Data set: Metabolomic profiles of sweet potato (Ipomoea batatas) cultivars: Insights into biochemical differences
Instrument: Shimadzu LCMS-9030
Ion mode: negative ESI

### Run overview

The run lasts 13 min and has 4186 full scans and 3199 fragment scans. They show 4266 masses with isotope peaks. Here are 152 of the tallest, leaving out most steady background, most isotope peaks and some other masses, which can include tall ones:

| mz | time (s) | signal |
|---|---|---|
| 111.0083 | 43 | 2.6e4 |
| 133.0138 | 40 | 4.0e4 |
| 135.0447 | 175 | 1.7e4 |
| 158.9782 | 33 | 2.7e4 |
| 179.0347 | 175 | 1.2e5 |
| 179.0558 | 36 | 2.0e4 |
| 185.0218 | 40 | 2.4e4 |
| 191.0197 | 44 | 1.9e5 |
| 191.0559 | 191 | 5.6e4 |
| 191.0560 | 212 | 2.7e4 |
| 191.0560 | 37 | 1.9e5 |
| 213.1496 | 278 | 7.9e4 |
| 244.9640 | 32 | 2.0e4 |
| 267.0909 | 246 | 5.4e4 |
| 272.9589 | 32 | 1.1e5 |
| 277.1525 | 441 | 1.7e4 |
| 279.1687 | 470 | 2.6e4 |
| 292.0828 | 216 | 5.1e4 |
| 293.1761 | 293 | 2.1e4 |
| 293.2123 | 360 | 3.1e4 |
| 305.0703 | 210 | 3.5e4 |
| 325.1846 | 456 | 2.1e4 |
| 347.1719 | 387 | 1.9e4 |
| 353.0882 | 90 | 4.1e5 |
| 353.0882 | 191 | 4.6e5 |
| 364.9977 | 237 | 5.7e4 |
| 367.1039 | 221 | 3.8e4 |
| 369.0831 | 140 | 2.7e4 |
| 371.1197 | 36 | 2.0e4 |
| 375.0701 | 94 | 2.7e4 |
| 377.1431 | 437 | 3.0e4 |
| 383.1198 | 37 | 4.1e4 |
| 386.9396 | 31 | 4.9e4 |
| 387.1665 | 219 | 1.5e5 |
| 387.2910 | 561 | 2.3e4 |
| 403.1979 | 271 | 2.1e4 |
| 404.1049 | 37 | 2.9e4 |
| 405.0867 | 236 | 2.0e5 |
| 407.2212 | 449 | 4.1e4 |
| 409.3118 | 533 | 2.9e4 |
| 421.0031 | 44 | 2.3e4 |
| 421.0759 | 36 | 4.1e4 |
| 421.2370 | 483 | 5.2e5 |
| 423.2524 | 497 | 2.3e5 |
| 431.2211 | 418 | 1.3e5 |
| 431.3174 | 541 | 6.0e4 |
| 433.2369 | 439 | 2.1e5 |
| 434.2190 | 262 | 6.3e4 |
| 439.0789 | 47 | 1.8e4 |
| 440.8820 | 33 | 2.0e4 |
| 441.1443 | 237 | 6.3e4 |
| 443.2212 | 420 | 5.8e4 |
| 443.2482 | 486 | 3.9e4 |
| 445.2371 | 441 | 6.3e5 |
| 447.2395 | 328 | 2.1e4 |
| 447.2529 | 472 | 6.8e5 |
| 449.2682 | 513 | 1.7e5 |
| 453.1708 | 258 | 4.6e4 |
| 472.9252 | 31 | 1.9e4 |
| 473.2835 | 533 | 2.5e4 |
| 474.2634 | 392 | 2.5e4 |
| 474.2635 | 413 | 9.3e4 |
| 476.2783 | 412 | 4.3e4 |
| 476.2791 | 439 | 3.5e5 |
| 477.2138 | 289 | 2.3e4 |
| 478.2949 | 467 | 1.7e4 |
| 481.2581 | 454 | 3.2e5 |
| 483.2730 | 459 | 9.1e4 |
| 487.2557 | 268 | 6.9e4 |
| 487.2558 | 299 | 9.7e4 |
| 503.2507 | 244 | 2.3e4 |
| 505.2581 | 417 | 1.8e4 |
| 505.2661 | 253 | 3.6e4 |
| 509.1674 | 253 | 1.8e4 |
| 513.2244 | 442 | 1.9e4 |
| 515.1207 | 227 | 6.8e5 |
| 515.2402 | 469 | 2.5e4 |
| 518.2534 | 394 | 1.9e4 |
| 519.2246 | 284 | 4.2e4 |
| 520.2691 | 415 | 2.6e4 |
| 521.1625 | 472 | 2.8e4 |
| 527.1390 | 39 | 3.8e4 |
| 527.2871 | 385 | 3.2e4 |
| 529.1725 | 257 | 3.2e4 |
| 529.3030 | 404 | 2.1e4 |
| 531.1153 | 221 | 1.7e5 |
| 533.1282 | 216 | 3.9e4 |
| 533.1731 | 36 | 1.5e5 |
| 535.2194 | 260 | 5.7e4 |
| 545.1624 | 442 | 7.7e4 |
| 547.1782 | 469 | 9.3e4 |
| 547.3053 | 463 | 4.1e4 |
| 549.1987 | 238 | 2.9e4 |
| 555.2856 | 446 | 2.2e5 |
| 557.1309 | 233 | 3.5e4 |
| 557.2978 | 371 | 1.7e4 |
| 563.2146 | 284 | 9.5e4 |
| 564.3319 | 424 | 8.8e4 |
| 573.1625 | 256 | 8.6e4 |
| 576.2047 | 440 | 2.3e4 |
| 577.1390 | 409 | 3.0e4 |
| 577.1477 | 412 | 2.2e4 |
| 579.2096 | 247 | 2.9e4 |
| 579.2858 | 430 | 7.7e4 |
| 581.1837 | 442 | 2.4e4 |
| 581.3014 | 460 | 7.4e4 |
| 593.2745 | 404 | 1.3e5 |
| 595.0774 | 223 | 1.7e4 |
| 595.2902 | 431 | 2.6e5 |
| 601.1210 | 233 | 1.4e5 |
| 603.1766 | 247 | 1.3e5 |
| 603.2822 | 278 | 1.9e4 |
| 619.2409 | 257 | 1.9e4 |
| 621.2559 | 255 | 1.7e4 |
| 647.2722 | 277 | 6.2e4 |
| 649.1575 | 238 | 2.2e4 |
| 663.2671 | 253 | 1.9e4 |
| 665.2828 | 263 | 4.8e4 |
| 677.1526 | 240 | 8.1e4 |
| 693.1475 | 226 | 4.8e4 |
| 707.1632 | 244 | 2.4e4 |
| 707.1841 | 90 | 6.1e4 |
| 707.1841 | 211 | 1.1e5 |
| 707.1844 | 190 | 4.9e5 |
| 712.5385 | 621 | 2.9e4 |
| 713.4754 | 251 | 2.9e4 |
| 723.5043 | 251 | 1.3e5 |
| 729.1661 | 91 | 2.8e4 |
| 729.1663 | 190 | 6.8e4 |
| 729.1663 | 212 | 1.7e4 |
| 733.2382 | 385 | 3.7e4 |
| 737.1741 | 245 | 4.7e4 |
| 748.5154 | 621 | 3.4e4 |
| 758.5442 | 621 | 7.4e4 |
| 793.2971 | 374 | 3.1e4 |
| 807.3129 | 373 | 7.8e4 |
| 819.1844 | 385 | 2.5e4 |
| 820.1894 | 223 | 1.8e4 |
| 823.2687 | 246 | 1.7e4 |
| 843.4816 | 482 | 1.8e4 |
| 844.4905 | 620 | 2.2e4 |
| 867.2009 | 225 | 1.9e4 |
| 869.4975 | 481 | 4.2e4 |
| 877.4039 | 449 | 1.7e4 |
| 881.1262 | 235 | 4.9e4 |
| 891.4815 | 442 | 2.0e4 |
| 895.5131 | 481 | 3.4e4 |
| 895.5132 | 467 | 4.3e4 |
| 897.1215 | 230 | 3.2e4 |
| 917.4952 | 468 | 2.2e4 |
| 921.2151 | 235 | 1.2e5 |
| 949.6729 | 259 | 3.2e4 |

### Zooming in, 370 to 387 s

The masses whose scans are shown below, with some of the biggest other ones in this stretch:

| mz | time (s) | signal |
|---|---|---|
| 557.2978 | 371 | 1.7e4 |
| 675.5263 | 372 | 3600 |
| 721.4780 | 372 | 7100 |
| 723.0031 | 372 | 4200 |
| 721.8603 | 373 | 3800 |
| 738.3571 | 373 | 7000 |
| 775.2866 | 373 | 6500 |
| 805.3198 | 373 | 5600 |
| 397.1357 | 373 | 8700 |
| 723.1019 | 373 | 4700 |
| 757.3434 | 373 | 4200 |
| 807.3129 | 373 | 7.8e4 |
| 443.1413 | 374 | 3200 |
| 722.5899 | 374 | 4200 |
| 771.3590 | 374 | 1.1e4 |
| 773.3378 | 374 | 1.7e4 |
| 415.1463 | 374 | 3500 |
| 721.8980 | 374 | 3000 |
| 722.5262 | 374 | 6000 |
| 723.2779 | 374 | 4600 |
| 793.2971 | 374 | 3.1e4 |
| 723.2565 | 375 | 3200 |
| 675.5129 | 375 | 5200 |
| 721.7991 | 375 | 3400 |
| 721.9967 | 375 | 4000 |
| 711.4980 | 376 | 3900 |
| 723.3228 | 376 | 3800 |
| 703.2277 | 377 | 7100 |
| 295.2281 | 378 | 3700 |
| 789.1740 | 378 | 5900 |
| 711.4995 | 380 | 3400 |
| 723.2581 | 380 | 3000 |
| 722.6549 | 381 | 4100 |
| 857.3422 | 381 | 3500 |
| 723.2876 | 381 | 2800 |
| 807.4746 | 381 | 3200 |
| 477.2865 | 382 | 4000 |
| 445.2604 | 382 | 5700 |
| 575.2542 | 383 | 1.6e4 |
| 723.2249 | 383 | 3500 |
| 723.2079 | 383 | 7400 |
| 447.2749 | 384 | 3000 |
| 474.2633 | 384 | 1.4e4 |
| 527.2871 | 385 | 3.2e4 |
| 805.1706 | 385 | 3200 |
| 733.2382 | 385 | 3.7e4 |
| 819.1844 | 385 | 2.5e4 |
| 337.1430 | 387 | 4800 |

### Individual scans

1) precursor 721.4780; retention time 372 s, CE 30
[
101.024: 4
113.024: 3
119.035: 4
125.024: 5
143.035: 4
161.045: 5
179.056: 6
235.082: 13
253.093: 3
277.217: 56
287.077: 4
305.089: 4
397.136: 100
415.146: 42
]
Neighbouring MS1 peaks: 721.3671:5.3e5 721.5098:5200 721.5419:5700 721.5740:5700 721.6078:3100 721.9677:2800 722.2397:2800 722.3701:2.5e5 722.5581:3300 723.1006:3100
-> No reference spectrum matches. Ranked ion formulas (unconfirmed): C36H70N2O10P- 0.17. The spectrum may be mixed.

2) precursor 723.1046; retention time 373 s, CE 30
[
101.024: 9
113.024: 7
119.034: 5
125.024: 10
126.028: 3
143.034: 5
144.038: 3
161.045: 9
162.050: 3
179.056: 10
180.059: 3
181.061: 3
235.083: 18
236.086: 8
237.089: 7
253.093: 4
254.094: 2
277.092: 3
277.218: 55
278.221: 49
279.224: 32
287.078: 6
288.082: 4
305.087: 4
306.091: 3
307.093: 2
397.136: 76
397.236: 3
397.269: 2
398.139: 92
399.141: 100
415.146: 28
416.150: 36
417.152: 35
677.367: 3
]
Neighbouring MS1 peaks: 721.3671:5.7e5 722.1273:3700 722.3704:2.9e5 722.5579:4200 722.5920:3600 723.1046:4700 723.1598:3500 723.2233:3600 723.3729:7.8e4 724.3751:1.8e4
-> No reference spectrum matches. Formula: undetermined. Small ions: 125.024 C6H5O3-, 113.024 C5H5O3-, 101.024 C4H5O3-. The spectrum may be mixed.

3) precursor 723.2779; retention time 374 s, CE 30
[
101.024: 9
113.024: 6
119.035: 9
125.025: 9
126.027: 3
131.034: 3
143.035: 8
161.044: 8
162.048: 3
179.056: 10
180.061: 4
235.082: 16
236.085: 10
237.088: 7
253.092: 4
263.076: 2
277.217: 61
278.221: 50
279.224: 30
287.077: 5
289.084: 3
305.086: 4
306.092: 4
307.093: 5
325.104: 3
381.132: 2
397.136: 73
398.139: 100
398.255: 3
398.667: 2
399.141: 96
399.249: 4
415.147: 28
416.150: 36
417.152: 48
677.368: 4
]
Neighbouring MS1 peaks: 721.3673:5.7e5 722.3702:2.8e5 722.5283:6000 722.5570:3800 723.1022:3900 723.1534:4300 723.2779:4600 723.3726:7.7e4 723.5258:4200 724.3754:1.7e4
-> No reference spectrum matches. Formula: undetermined. Small ions: 125.025 C6H5O3-, 113.024 C5H5O3-, 101.024 C4H5O3-. The spectrum may be mixed.

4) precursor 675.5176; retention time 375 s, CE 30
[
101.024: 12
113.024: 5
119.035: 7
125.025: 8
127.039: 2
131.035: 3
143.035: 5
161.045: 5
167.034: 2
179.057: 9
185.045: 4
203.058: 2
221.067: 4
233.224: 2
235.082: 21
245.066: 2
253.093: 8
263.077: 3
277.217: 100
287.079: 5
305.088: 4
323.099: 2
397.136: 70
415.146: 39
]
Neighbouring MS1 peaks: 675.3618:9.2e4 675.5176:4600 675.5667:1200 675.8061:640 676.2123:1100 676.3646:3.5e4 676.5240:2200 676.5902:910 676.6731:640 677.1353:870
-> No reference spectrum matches. Formula: undetermined. Small ions: 125.025 C6H5O3-, 113.024 C5H5O3-, 101.024 C4H5O3-. The spectrum may be mixed.

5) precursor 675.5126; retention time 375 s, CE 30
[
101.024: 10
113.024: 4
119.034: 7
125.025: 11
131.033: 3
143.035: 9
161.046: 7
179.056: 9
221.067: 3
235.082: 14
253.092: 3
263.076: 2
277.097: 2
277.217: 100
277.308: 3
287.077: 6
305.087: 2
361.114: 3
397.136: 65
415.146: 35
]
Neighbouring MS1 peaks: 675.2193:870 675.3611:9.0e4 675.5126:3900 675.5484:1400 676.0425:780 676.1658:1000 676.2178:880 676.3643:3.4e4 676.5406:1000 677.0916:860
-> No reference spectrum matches. Formula: undetermined. Small ions: 125.025 C6H5O3-, 101.024 C4H5O3-. The spectrum may be mixed.

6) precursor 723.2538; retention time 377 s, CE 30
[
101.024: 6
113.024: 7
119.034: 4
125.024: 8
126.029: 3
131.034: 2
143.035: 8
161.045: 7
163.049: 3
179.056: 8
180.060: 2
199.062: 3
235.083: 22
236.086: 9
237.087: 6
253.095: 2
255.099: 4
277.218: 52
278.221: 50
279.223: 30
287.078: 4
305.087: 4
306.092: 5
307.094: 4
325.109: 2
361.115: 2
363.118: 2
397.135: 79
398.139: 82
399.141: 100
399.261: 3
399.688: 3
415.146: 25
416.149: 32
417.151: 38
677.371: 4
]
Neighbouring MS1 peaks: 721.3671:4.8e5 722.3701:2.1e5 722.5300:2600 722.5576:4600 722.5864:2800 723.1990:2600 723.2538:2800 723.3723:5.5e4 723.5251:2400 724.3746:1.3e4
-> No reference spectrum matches. Formula: undetermined. Small ions: 113.024 C5H5O3-, 101.024 C4H5O3-. The spectrum may be mixed.

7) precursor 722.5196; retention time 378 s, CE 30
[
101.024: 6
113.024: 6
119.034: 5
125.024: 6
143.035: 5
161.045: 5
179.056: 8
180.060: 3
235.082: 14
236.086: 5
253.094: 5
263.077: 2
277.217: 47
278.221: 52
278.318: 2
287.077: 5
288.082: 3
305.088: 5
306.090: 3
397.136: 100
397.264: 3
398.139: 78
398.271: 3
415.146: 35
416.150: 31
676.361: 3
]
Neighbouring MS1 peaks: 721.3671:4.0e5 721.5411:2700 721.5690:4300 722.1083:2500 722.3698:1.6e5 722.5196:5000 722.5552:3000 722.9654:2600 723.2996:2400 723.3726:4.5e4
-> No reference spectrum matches. Formula: undetermined. Small ions: 113.024 C5H5O3-, 101.024 C4H5O3-. The spectrum may be mixed.

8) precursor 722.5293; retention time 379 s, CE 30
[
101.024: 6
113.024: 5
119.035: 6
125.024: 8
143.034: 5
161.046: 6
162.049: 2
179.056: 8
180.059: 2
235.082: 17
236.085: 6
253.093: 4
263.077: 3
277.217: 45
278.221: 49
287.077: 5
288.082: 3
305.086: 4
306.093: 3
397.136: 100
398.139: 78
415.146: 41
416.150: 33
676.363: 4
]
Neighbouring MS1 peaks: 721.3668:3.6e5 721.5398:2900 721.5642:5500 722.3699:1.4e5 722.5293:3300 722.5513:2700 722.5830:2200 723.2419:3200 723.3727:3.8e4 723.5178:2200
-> Likely multiply charged ion. Another ion of the same compound would help confirm this. The spectrum may be mixed.

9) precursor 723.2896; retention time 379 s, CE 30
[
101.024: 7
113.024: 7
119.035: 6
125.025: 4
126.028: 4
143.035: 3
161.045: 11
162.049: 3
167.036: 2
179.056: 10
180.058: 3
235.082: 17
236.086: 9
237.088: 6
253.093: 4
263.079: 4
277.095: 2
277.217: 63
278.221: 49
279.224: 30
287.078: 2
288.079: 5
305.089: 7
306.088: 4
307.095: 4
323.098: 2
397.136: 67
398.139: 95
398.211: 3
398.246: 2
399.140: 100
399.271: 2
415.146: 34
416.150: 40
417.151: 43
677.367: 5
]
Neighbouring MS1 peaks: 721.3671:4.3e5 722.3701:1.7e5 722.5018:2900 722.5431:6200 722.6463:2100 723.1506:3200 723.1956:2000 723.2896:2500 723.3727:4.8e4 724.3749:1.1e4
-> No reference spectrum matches. Formula: undetermined. Small ions: 113.024 C5H5O3-, 101.024 C4H5O3-. The spectrum may be mixed.

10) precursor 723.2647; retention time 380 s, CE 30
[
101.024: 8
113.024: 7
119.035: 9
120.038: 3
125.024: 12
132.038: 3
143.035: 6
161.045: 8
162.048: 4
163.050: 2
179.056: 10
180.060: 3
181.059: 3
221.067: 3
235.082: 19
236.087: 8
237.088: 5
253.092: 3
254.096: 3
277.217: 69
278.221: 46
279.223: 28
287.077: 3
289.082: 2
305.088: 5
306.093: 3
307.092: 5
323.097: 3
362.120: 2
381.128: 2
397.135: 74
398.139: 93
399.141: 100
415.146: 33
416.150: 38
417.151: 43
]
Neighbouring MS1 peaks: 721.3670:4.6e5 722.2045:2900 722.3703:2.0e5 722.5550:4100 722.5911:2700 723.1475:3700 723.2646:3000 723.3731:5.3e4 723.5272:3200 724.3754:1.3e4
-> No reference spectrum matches. Formula: undetermined. Small ions: 113.024 C5H5O3-, 101.024 C4H5O3-. The spectrum may be mixed.

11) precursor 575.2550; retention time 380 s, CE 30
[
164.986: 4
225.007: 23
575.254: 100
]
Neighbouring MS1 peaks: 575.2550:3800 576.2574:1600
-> Best ion formula, uncertain: C27H43O11S-.
Assigned peaks:
- m/z 164.986 C4H5O5S-
- m/z 225.007 C6H9O7S-
- m/z 575.254 C27H43O11S- (precursor)

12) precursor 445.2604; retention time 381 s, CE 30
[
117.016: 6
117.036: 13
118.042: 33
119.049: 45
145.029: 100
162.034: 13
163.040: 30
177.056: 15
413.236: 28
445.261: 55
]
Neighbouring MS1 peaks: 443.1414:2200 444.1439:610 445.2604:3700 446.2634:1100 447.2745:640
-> Ion C26H37O6-, likely [M-H]- of C26H38O6; structure open.
Assigned peaks:
- m/z 118.042 C8H6O-•
- m/z 119.049 C8H7O-
- m/z 145.029 C9H5O2-
- m/z 163.040 C9H7O3-
- m/z 177.056 C10H9O3-
- m/z 445.261 C26H37O6- (precursor)

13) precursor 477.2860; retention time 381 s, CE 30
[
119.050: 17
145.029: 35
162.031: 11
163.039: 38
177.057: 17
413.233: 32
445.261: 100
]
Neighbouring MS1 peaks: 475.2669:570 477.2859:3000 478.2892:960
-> Best ion formula, uncertain: C27H41O7-.
Assigned peaks:
- m/z 119.050 C8H7O-
- m/z 145.029 C9H5O2-
- m/z 162.031 C9H6O3-•
- m/z 163.039 C9H7O3-
- m/z 413.233 C25H33O5-
- m/z 445.261 C26H37O6- (loss of CH4O)

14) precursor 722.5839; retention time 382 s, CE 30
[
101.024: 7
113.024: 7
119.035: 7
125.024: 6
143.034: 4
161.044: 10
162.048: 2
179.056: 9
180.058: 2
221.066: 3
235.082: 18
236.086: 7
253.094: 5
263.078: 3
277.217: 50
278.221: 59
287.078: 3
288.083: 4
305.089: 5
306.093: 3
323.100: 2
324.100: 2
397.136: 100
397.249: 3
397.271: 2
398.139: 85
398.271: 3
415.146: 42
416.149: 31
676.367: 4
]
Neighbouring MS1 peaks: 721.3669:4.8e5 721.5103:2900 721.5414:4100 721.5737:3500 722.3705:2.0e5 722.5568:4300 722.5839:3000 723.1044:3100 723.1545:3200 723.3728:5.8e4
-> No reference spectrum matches. Formula: undetermined. Small ions: 113.024 C5H5O3-, 101.024 C4H5O3-. The spectrum may be mixed.

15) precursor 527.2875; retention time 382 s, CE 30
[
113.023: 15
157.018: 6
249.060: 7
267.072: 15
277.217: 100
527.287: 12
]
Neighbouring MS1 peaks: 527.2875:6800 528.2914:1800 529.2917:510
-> The ion is C27H43O10-.
Assigned peaks:
- m/z 113.023 C5H5O3-
- m/z 249.060 C9H13O8-
- m/z 267.072 C9H15O9-
- m/z 277.217 C18H29O2-
- m/z 527.287 C27H43O10- (precursor)

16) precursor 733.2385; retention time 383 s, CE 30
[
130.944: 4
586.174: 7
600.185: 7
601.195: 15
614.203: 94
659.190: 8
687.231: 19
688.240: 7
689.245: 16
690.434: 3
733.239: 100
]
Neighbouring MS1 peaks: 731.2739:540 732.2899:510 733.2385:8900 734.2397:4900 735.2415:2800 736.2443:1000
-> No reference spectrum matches. Ranked ion formulas (unconfirmed): C35H42ClN2O13- 0.08. Mass differences fit CO2 to 689.245, CH2O2 to 687.231, C5H8O4 to 601.195.

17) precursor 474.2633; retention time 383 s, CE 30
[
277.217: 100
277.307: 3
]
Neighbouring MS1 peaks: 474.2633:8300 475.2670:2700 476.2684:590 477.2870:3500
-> Probably LPE 18:3, C23H42NO7P, as [M-H]-.
Assigned peaks:
- m/z 277.217 C18H29O2- (loss of C5H12NO5P)

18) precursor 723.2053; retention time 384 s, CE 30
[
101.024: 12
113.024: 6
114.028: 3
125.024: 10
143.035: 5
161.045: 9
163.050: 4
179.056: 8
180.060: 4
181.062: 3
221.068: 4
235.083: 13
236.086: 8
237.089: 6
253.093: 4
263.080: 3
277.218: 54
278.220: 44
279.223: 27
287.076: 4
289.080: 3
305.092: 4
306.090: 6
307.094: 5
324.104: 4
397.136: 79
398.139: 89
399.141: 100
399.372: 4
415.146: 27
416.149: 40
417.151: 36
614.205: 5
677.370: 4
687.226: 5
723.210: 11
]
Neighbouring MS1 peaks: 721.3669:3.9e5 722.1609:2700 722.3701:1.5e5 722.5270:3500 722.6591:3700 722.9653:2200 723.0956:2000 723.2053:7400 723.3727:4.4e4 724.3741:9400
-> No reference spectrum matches. Formula: undetermined. Small ions: 113.024 C5H5O3-, 101.024 C4H5O3-. The spectrum may be mixed.

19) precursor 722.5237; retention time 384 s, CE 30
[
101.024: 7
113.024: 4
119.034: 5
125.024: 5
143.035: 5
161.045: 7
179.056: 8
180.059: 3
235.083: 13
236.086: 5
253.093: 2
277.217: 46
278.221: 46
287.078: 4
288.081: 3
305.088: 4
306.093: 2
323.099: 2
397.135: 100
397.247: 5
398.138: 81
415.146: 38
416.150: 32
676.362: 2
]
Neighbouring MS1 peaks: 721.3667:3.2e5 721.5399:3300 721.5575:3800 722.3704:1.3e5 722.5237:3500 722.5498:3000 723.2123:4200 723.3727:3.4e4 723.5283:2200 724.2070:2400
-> Likely multiply charged ion. Another ion of the same compound would help confirm this. The spectrum may be mixed.

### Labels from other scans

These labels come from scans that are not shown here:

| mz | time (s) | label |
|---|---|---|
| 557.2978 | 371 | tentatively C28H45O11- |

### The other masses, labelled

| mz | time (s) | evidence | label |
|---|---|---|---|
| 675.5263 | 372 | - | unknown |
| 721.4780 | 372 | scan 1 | unknown |
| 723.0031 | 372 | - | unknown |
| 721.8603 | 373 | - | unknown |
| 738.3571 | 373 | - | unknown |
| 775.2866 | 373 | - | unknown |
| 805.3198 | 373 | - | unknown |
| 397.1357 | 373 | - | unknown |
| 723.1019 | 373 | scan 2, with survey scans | probably an isotope peak of 722.7792 |
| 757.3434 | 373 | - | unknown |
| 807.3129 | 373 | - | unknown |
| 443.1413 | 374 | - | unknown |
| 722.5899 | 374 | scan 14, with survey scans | probably an isotope peak of 722.0920 |
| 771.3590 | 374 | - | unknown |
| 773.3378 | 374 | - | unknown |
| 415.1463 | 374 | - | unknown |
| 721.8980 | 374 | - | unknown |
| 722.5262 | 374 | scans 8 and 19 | probably a multiply charged ion |
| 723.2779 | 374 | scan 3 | unknown |
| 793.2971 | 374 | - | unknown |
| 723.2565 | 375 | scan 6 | unknown |
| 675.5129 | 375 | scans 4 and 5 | unknown |
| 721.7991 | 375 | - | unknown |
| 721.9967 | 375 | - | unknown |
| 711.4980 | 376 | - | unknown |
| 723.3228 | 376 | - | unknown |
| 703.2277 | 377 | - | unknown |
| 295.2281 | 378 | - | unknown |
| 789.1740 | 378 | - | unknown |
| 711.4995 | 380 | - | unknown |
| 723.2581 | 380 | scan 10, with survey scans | probably an isotope peak of 722.9346 |
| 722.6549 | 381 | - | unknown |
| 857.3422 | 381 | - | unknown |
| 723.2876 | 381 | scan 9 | unknown |
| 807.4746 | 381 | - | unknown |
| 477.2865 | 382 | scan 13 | tentatively C27H41O7- |
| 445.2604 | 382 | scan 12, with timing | C26H37O6-, probably an in-source fragment of the molecule that gives 477.2865 (tentatively C27H41O7-) |
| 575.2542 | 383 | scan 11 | tentatively C27H43O11S- |
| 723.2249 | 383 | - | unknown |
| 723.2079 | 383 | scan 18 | unknown |
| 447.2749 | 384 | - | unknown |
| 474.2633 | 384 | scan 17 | likely LPE 18:3, C23H42NO7P [M-H]- |
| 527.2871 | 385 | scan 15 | C27H43O10- |
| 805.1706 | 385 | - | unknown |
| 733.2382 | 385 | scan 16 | unknown |
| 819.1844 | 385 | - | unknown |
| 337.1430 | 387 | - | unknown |